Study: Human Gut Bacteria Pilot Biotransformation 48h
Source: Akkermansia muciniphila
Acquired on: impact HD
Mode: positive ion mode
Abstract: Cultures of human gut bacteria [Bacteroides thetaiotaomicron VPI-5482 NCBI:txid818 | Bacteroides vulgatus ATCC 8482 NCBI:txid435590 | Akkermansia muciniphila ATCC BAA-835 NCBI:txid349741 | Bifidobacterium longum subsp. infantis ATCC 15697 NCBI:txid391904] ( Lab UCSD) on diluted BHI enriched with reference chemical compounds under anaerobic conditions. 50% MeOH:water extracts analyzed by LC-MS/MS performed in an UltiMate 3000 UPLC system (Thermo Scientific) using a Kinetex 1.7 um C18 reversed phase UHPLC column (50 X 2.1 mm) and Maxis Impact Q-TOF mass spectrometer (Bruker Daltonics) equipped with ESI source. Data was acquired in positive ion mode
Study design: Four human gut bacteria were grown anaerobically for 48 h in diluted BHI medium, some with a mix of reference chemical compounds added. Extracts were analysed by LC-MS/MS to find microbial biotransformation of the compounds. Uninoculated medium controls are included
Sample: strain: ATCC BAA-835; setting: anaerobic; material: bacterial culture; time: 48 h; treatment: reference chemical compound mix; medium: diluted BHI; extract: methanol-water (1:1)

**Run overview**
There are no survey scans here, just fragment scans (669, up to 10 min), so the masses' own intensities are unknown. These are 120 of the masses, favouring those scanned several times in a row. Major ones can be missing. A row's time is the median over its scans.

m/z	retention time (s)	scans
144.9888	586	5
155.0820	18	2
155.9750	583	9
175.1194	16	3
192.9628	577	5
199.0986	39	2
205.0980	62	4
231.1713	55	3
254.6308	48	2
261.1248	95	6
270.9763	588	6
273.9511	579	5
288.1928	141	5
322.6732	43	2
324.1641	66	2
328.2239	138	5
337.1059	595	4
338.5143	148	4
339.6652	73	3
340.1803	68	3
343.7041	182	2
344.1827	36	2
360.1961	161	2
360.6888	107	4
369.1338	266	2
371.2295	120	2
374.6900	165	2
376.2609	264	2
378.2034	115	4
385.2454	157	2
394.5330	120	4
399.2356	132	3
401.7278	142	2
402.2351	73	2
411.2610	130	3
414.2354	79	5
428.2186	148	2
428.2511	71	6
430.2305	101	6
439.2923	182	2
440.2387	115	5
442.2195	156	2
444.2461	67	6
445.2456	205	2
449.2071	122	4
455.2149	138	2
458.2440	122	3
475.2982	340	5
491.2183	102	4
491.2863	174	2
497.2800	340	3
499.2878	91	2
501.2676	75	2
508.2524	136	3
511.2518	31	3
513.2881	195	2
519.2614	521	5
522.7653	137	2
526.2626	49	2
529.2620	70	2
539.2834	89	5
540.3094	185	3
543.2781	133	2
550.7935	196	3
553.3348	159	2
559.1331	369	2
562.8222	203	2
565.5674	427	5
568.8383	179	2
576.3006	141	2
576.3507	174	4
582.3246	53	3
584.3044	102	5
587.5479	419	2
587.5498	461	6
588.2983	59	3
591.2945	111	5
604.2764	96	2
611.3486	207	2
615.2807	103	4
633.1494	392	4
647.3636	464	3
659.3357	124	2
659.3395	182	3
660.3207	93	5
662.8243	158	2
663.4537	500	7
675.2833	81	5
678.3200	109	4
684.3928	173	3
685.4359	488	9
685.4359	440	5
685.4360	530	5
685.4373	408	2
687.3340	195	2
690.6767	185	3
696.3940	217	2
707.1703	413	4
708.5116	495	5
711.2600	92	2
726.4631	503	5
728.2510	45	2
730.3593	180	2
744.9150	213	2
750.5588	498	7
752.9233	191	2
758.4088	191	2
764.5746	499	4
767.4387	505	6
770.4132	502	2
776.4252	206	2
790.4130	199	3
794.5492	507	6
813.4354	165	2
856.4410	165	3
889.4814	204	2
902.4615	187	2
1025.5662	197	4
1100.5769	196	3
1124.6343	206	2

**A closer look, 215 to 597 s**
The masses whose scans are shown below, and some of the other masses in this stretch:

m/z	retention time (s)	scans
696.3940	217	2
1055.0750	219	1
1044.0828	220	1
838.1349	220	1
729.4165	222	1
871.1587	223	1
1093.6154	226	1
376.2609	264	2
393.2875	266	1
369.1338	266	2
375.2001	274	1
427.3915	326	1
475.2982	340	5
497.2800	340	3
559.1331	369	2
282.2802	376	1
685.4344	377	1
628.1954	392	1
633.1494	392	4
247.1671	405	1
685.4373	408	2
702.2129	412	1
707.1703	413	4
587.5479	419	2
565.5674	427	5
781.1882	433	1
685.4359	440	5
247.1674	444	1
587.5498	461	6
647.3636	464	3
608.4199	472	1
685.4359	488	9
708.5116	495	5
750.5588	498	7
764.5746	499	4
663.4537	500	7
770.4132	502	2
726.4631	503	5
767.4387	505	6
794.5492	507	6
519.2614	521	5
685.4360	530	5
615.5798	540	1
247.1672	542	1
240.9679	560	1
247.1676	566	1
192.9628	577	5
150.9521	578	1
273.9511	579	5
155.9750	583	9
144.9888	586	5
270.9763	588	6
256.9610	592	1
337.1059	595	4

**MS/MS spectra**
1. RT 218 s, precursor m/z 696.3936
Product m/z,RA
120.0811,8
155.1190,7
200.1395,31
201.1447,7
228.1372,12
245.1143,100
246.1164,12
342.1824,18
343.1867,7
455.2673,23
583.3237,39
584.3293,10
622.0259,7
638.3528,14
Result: Low-mass fragments fit 155.1190 C8H15N2O+, 120.0811 C8H10N+.

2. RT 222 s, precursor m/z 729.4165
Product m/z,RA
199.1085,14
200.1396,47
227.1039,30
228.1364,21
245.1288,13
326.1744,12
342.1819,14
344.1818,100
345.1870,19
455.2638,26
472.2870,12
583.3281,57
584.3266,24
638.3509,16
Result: Mass differences fit C3H9NO2 to 638.3509.

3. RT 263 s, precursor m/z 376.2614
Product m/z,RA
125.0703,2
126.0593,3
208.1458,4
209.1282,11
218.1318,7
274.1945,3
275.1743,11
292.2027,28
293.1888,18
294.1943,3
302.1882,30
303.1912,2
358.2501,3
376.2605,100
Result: Likely CC(C)(C)C(=O)Nc1cc(NC(=O)C(C)(C)C)cc(NC(=O)C(C)(C)C)c1 (C21H33N3O3, [M+H]+).
Assigned peaks: 376.2605 C21H34N3O3+ (precursor); 358.2501 C21H32N3O2+; 302.1882 C17H24N3O2+; 293.1888 C16H25N2O3+; 292.2027 C16H26N3O2+ from *Nc1cc(NC(=O)C(C)(C)C)cc(NC(=O)C(C)(C)C)c1; 218.1318 C14H18O2+•; 208.1458 C11H18N3O+
Chance of each structure for C21H33N3O3 [M+H]+: CC(C)(C)C(=O)Nc1cc(NC(=O)C(C)(C)C)cc(NC(=O)C(C)(C)C)c1: 0.70; none of these: 0.30

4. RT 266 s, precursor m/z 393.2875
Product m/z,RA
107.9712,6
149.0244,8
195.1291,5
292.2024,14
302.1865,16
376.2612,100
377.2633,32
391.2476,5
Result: Elutes with scan 3, and the two masses fit one molecule, C21H33N3O3, as [M+H]+ there and [M+NH4]+ here. Tentatively CC(C)(C)C(=O)Nc1cc(NC(=O)C(C)(C)C)cc(NC(=O)C(C)(C)C)c1 (C21H33N3O3, [M+NH4]+).
Assigned peaks: 376.2612 C21H34N3O3+; 292.2024 C16H26N3O2+; 149.0244 C8H5O3+
Chance of each structure for C21H33N3O3 [M+NH4]+: CC(C)(C)C(=O)Nc1cc(NC(=O)C(C)(C)C)cc(NC(=O)C(C)(C)C)c1: 0.64; N-[3,5-bis(2-methylbutanoylamino)phenyl]-2-methylbutanamide, CCC(C)C(=O)Nc1cc(NC(=O)C(C)CC)cc(NC(=O)C(C)CC)c1: 0.05; none of these: 0.31

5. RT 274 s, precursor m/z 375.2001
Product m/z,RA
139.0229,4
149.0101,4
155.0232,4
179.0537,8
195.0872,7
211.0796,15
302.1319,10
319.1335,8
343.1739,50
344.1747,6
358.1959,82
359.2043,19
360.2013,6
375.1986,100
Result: Tentative composition C22H31O3S+.
Assigned peaks: 375.1986 C22H31O3S+ (precursor); 358.1959 C22H30O2S+•; 343.1739 C21H27O2S+; 211.0796 C11H15O2S+; 179.0537 C10H11OS+
Chance of each structure for C22H30O3S [M+H]+: Cc1cc(S(=O)c2cc(C)c(O)c(C(C)(C)C)c2)cc(C(C)(C)C)c1O: 0.24; Cc1cc(O)c(C(C)(C)C)cc1S(=O)c1cc(C(C)(C)C)c(O)cc1C: 0.23; Cc1cc(O)cc(C(C)(C)C)c1S(=O)c1c(C)cc(O)cc1C(C)(C)C: 0.04; none of these: 0.49

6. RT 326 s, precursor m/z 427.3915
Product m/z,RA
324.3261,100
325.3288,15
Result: [M+H]+ of C25H50N2O3; a weak lead is carboxymethyl-dimethyl-[3-(octadecanoylamino)propyl]azanium, CCCCCCCCCCCCCCCCCC(=O)NCCC[N+](C)(C)CC(=O)[O-] or something close to it.
Assigned peaks: 324.3261 C21H42NO+

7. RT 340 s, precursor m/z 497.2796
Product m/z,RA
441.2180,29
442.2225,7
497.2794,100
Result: Tentatively Cc1c(C)c(S(=O)(=O)NC(N)=NCCCC(N)C(=O)OC(C)(C)C)c(C)c2c1OC(C)(C)CC2 (C24H40N4O5S, [M+H]+). A better scan would help confirm this.
Assigned peaks: 497.2794 C24H41N4O5S+ (precursor); 441.2180 C20H33N4O5S+
Chance of each structure for C24H40N4O5S [M+H]+: Cc1c(C)c(S(=O)(=O)NC(N)=NCCCC(N)C(=O)OC(C)(C)C)c(C)c2c1OC(C)(C)CC2: 0.59; none of these: 0.41

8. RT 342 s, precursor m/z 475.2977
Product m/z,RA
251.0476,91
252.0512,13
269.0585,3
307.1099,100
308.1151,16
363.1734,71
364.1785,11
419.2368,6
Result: Ion C28H44O4P+, likely [M+H]+ of C28H43O4P; structure open.
Assigned peaks: 419.2368 C24H36O4P+; 363.1734 C20H28O4P+; 307.1099 C16H20O4P+; 251.0476 C12H12O4P+

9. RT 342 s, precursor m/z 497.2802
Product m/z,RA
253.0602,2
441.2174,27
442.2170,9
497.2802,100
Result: Appears at about the same time as scan 8, and together they fit one molecule, C28H43O4P, as [M+H]+ there and [M+Na]+ here. Without that clue: Tentatively Cc1c(C)c(S(=O)(=O)NC(N)=NCCCC(N)C(=O)OC(C)(C)C)c(C)c2c1OC(C)(C)CC2 (C24H40N4O5S, [M+H]+). A better scan would help confirm this.
Assigned peaks: 497.2802 C24H41N4O5S+ (precursor); 441.2174 C20H33N4O5S+; 253.0602 C6H13N4O5S+
Chance of each structure for C24H40N4O5S [M+H]+: Cc1c(C)c(S(=O)(=O)NC(N)=NCCCC(N)C(=O)OC(C)(C)C)c(C)c2c1OC(C)(C)CC2: 0.62; none of these: 0.38

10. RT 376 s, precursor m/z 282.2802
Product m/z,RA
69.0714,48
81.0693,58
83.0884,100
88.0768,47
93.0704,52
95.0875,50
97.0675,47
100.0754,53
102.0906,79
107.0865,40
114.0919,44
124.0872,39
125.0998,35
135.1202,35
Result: Composition C18H36NO+; not identified further.

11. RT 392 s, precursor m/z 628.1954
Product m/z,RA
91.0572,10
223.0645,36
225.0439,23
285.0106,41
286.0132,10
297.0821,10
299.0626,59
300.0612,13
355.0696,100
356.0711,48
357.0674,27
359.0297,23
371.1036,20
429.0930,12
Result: Reads as siloxane background ion.

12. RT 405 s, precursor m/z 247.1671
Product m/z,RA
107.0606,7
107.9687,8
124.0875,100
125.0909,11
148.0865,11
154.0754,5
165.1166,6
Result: Composition C12H19N6+; not identified further. A better scan would help confirm this.
Assigned peaks: 124.0875 C6H10N3+; 107.0606 C6H7N2+

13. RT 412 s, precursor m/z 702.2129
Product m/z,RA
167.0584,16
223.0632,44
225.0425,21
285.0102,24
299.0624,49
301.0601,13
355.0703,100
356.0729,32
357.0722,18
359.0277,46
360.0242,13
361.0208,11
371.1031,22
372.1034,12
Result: Reads as siloxane background ion.

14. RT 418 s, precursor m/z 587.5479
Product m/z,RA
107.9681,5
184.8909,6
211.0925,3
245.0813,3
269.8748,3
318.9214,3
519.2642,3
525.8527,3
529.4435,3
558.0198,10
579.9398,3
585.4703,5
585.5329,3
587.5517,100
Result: Reads as inorganic or metal-containing ion. A better scan would help confirm this.

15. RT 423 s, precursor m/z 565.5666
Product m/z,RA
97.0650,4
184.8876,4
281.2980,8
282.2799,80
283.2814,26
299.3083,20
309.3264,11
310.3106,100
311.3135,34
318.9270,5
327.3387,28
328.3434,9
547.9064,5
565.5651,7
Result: [M+H]+ of C36H72N2O2; probably N-[2-(hexadecanoylamino)ethyl]octadecanamide, CCCCCCCCCCCCCCCCCC(=O)NCCNC(=O)CCCCCCCCCCCCCCC or a near isomer.
Assigned peaks: 565.5651 C36H73N2O2+ (precursor); 327.3387 C20H43N2O+; 310.3106 C20H40NO+; 309.3264 C20H41N2+; 299.3083 C18H39N2O+; 282.2799 C18H36NO+

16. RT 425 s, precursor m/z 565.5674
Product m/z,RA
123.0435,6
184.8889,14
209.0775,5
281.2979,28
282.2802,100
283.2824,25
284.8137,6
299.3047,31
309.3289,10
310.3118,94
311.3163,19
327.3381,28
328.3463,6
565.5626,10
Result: [M+H]+ of C36H72N2O2; probably N-[2-(hexadecanoylamino)ethyl]octadecanamide, CCCCCCCCCCCCCCCCCC(=O)NCCNC(=O)CCCCCCCCCCCCCCC or a near isomer.
Assigned peaks: 565.5626 C36H73N2O2+ (precursor); 327.3381 C20H43N2O+; 310.3118 C20H40NO+; 309.3289 C20H41N2+; 282.2802 C18H36NO+; 281.2979 C18H37N2+

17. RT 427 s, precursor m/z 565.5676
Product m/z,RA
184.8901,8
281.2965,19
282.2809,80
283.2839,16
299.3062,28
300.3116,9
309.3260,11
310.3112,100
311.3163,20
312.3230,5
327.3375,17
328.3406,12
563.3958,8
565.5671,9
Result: Tentative composition C36H73N2O2+. The call may need more than this one scan.
Assigned peaks: 565.5671 C36H73N2O2+ (precursor); 327.3375 C20H43N2O+; 310.3112 C20H40NO+; 299.3062 C18H39N2O+; 282.2809 C18H36NO+; 281.2965 C18H37N2+
Chance of each structure for C36H72N2O2 [M+H]+: N-[2-(hexadecanoylamino)ethyl]octadecanamide, CCCCCCCCCCCCCCCCCC(=O)NCCNC(=O)CCCCCCCCCCCCCCC: 0.11; CCCCCCCCCCCCCCCC(=O)NCCN(CC)C(=O)CCCCCCCCCCCCCCC (in silico): 0.05; none of these: 0.84

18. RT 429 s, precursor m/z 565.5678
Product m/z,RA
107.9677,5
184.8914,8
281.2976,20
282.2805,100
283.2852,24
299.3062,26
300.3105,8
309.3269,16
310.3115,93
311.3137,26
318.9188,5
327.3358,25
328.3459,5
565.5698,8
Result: Tentative composition C36H73N2O2+. The call may need more than this one scan.
Assigned peaks: 565.5698 C36H73N2O2+ (precursor); 310.3115 C20H40NO+; 309.3269 C20H41N2+; 299.3062 C18H39N2O+; 282.2805 C18H36NO+; 281.2976 C18H37N2+
Chance of each structure for C36H72N2O2 [M+H]+: N-[2-(hexadecanoylamino)ethyl]octadecanamide, CCCCCCCCCCCCCCCCCC(=O)NCCNC(=O)CCCCCCCCCCCCCCC: 0.11; CCCCCCCCCCCCCCCC(=O)NCCN(CC)C(=O)CCCCCCCCCCCCCCC (in silico): 0.05; none of these: 0.84

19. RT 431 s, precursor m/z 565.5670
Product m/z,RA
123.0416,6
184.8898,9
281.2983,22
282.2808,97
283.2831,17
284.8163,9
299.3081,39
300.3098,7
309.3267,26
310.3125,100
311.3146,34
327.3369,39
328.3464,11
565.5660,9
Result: Tentative composition C36H73N2O2+. The call may need more than this one scan.
Assigned peaks: 565.5660 C36H73N2O2+ (precursor); 327.3369 C20H43N2O+; 310.3125 C20H40NO+; 309.3267 C20H41N2+; 299.3081 C18H39N2O+; 282.2808 C18H36NO+
Chance of each structure for C36H72N2O2 [M+H]+: N-[2-(hexadecanoylamino)ethyl]octadecanamide, CCCCCCCCCCCCCCCCCC(=O)NCCNC(=O)CCCCCCCCCCCCCCC: 0.10; CCCCCCCCCCCCCCCC(=O)NCCN(CC)C(=O)CCCCCCCCCCCCCCC (in silico): 0.04; none of these: 0.86

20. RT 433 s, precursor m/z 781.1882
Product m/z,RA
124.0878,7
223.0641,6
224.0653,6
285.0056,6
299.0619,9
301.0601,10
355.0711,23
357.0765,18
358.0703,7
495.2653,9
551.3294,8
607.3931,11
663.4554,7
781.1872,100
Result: Reads as siloxane background ion. A better scan would help confirm this.

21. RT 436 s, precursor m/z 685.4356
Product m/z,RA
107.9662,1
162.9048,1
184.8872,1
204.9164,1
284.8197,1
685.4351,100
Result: Reads as siloxane background ion. A better scan would help confirm this.

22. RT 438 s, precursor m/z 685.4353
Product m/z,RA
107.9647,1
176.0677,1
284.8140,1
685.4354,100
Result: Reads as siloxane background ion. A better scan would help confirm this.

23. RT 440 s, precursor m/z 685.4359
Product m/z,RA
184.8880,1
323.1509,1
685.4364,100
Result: Reads as siloxane background ion. A better scan would help confirm this.

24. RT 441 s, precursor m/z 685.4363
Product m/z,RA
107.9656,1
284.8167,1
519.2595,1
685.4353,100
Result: Reads as siloxane background ion. A better scan would help confirm this.

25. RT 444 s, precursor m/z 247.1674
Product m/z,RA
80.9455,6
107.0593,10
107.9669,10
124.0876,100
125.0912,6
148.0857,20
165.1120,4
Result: Composition C12H19N6+; not identified further. A better scan would help confirm this.
Assigned peaks: 124.0876 C6H10N3+

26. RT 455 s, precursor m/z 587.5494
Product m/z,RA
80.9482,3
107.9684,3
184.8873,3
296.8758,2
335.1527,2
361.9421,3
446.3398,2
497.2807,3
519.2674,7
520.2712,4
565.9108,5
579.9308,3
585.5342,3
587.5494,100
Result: Reads as inorganic or metal-containing ion. A better scan would help confirm this.

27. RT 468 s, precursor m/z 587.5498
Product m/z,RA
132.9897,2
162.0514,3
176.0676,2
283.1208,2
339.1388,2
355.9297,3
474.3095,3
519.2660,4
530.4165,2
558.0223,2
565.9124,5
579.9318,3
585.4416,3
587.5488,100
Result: Reads as inorganic or metal-containing ion. A better scan would help confirm this.

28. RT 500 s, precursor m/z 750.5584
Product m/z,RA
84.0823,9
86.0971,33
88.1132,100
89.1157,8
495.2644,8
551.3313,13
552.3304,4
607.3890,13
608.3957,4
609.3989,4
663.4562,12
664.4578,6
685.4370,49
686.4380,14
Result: Low-mass fragments fit 88.1132 C5H14N+, 86.0971 C5H12N+.

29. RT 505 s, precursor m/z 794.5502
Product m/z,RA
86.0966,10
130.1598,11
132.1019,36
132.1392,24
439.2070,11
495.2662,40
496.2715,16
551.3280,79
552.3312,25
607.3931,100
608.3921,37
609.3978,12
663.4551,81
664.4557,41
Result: Low-mass fragments fit 132.1392 C7H18NO+, 130.1598 C8H20N+, 86.0966 C5H12N+.

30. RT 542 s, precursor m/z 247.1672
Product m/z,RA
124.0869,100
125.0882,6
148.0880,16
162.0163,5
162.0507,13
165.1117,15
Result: Tentative composition C12H19N6+.
Assigned peaks: 148.0880 C8H10N3+; 124.0869 C6H10N3+

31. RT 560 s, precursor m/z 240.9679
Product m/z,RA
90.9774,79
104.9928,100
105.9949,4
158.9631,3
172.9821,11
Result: Reads as salt cluster ion (C4H5O6Na4+).

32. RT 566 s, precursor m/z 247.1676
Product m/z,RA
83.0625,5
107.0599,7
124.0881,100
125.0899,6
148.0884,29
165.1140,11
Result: Tentative composition C12H19N6+.
Assigned peaks: 165.1140 C8H13N4+; 148.0884 C8H10N3+; 124.0881 C6H10N3+; 107.0599 C6H7N2+

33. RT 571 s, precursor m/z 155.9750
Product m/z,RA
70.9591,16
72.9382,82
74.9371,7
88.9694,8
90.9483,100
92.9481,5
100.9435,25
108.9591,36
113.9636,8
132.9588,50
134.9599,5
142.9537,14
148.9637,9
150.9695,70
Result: Reads as inorganic or metal-containing ion.

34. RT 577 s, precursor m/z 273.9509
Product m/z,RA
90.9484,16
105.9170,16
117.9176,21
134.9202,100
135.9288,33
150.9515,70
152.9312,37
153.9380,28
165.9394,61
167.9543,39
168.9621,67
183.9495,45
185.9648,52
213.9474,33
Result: Reads as inorganic or metal-containing ion.

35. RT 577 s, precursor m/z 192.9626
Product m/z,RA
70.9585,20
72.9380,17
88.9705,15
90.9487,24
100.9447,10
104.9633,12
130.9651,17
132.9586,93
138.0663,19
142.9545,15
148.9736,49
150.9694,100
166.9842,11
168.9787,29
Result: Reads as inorganic or metal-containing ion.

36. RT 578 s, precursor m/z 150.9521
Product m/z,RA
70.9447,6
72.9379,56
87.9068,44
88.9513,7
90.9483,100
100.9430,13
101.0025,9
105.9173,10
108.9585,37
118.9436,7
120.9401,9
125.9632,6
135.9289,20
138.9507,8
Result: Reads as inorganic or metal-containing ion.

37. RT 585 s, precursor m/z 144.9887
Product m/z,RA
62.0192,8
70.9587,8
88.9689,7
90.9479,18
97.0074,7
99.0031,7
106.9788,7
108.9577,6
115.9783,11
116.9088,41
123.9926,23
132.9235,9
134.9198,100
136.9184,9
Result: Reads as inorganic or metal-containing ion.

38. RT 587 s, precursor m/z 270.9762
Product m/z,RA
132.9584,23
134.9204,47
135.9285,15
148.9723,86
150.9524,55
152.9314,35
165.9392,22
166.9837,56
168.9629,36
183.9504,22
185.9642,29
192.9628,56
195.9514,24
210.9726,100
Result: Reads as inorganic or metal-containing ion.

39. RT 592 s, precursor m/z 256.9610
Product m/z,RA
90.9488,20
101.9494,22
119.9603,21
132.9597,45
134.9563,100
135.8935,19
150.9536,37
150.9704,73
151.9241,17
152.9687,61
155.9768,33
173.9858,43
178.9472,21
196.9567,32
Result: Reads as inorganic or metal-containing ion.

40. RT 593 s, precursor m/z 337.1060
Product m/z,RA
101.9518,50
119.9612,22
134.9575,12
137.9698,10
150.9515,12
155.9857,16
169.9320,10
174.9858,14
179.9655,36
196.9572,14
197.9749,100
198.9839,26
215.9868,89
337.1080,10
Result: Unknown.

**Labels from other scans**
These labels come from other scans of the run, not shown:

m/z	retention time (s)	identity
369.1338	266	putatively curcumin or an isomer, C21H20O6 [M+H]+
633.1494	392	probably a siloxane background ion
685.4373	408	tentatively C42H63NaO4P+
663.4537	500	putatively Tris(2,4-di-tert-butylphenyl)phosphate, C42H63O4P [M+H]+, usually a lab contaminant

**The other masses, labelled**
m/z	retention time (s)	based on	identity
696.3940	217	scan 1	unknown
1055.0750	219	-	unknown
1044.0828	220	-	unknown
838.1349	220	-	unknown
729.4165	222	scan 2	unknown
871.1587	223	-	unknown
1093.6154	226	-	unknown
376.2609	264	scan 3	likely CC(C)(C)C(=O)Nc1cc(NC(=O)C(C)(C)C)cc(NC(=O)C(C)(C)C)c1, C21H33N3O3 [M+H]+, usually a lab contaminant
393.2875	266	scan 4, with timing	probably [M+NH4]+ of the molecule that gives 376.2609 (C21H33N3O3), usually a lab contaminant
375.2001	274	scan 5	tentatively C22H31O3S+
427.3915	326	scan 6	tentatively carboxymethyl-dimethyl-[3-(octadecanoylamino)propyl]azanium or an isomer, C25H50N2O3 [M+H]+, usually a lab contaminant
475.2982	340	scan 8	probably C28H43O4P [M+H]+
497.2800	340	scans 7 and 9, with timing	tentatively Cc1c(C)c(S(=O)(=O)NC(N)=NCCCC(N)C(=O)OC(C)(C)C)c(C)c2c1OC(C)(C)CC2, C24H40N4O5S [M+H]+, though it may just be [M+Na]+ of the molecule that gives 475.2982 (C28H43O4P)
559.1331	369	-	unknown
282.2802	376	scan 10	probably C18H36NO+
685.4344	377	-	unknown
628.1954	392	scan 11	probably a siloxane background ion
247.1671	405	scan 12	probably C12H19N6+
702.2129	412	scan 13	probably a siloxane background ion
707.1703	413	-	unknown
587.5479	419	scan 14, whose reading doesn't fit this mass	unknown
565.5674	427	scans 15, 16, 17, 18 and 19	likely N-[2-(hexadecanoylamino)ethyl]octadecanamide or an isomer, C36H72N2O2 [M+H]+, usually a lab contaminant
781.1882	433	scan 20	probably a siloxane background ion
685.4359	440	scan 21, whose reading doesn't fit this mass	unknown
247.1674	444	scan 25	probably C12H19N6+
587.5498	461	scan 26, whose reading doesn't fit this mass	unknown
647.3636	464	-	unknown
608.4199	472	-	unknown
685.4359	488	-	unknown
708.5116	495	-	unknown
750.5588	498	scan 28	unknown
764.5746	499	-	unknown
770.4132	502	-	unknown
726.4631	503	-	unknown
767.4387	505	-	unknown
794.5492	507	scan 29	unknown
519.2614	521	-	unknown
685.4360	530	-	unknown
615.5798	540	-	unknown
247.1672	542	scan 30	tentatively C12H19N6+
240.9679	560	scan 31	probably a salt cluster ion
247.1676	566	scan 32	tentatively C12H19N6+
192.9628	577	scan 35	probably an inorganic or metal-containing ion
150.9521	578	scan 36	probably an inorganic or metal-containing ion
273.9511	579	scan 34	probably an inorganic or metal-containing ion
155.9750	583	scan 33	probably an inorganic or metal-containing ion
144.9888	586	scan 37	probably an inorganic or metal-containing ion
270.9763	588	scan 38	probably an inorganic or metal-containing ion
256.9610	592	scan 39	probably an inorganic or metal-containing ion
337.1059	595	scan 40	unknown

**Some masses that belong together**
- At 264 s, 2 masses probably come from one molecule, likely CC(C)(C)C(=O)Nc1cc(NC(=O)C(C)(C)C)cc(NC(=O)C(C)(C)C)c1 (C21H33N3O3), usually a lab contaminant: 376.2609 [M+H]+ and 393.2875 [M+NH4]+.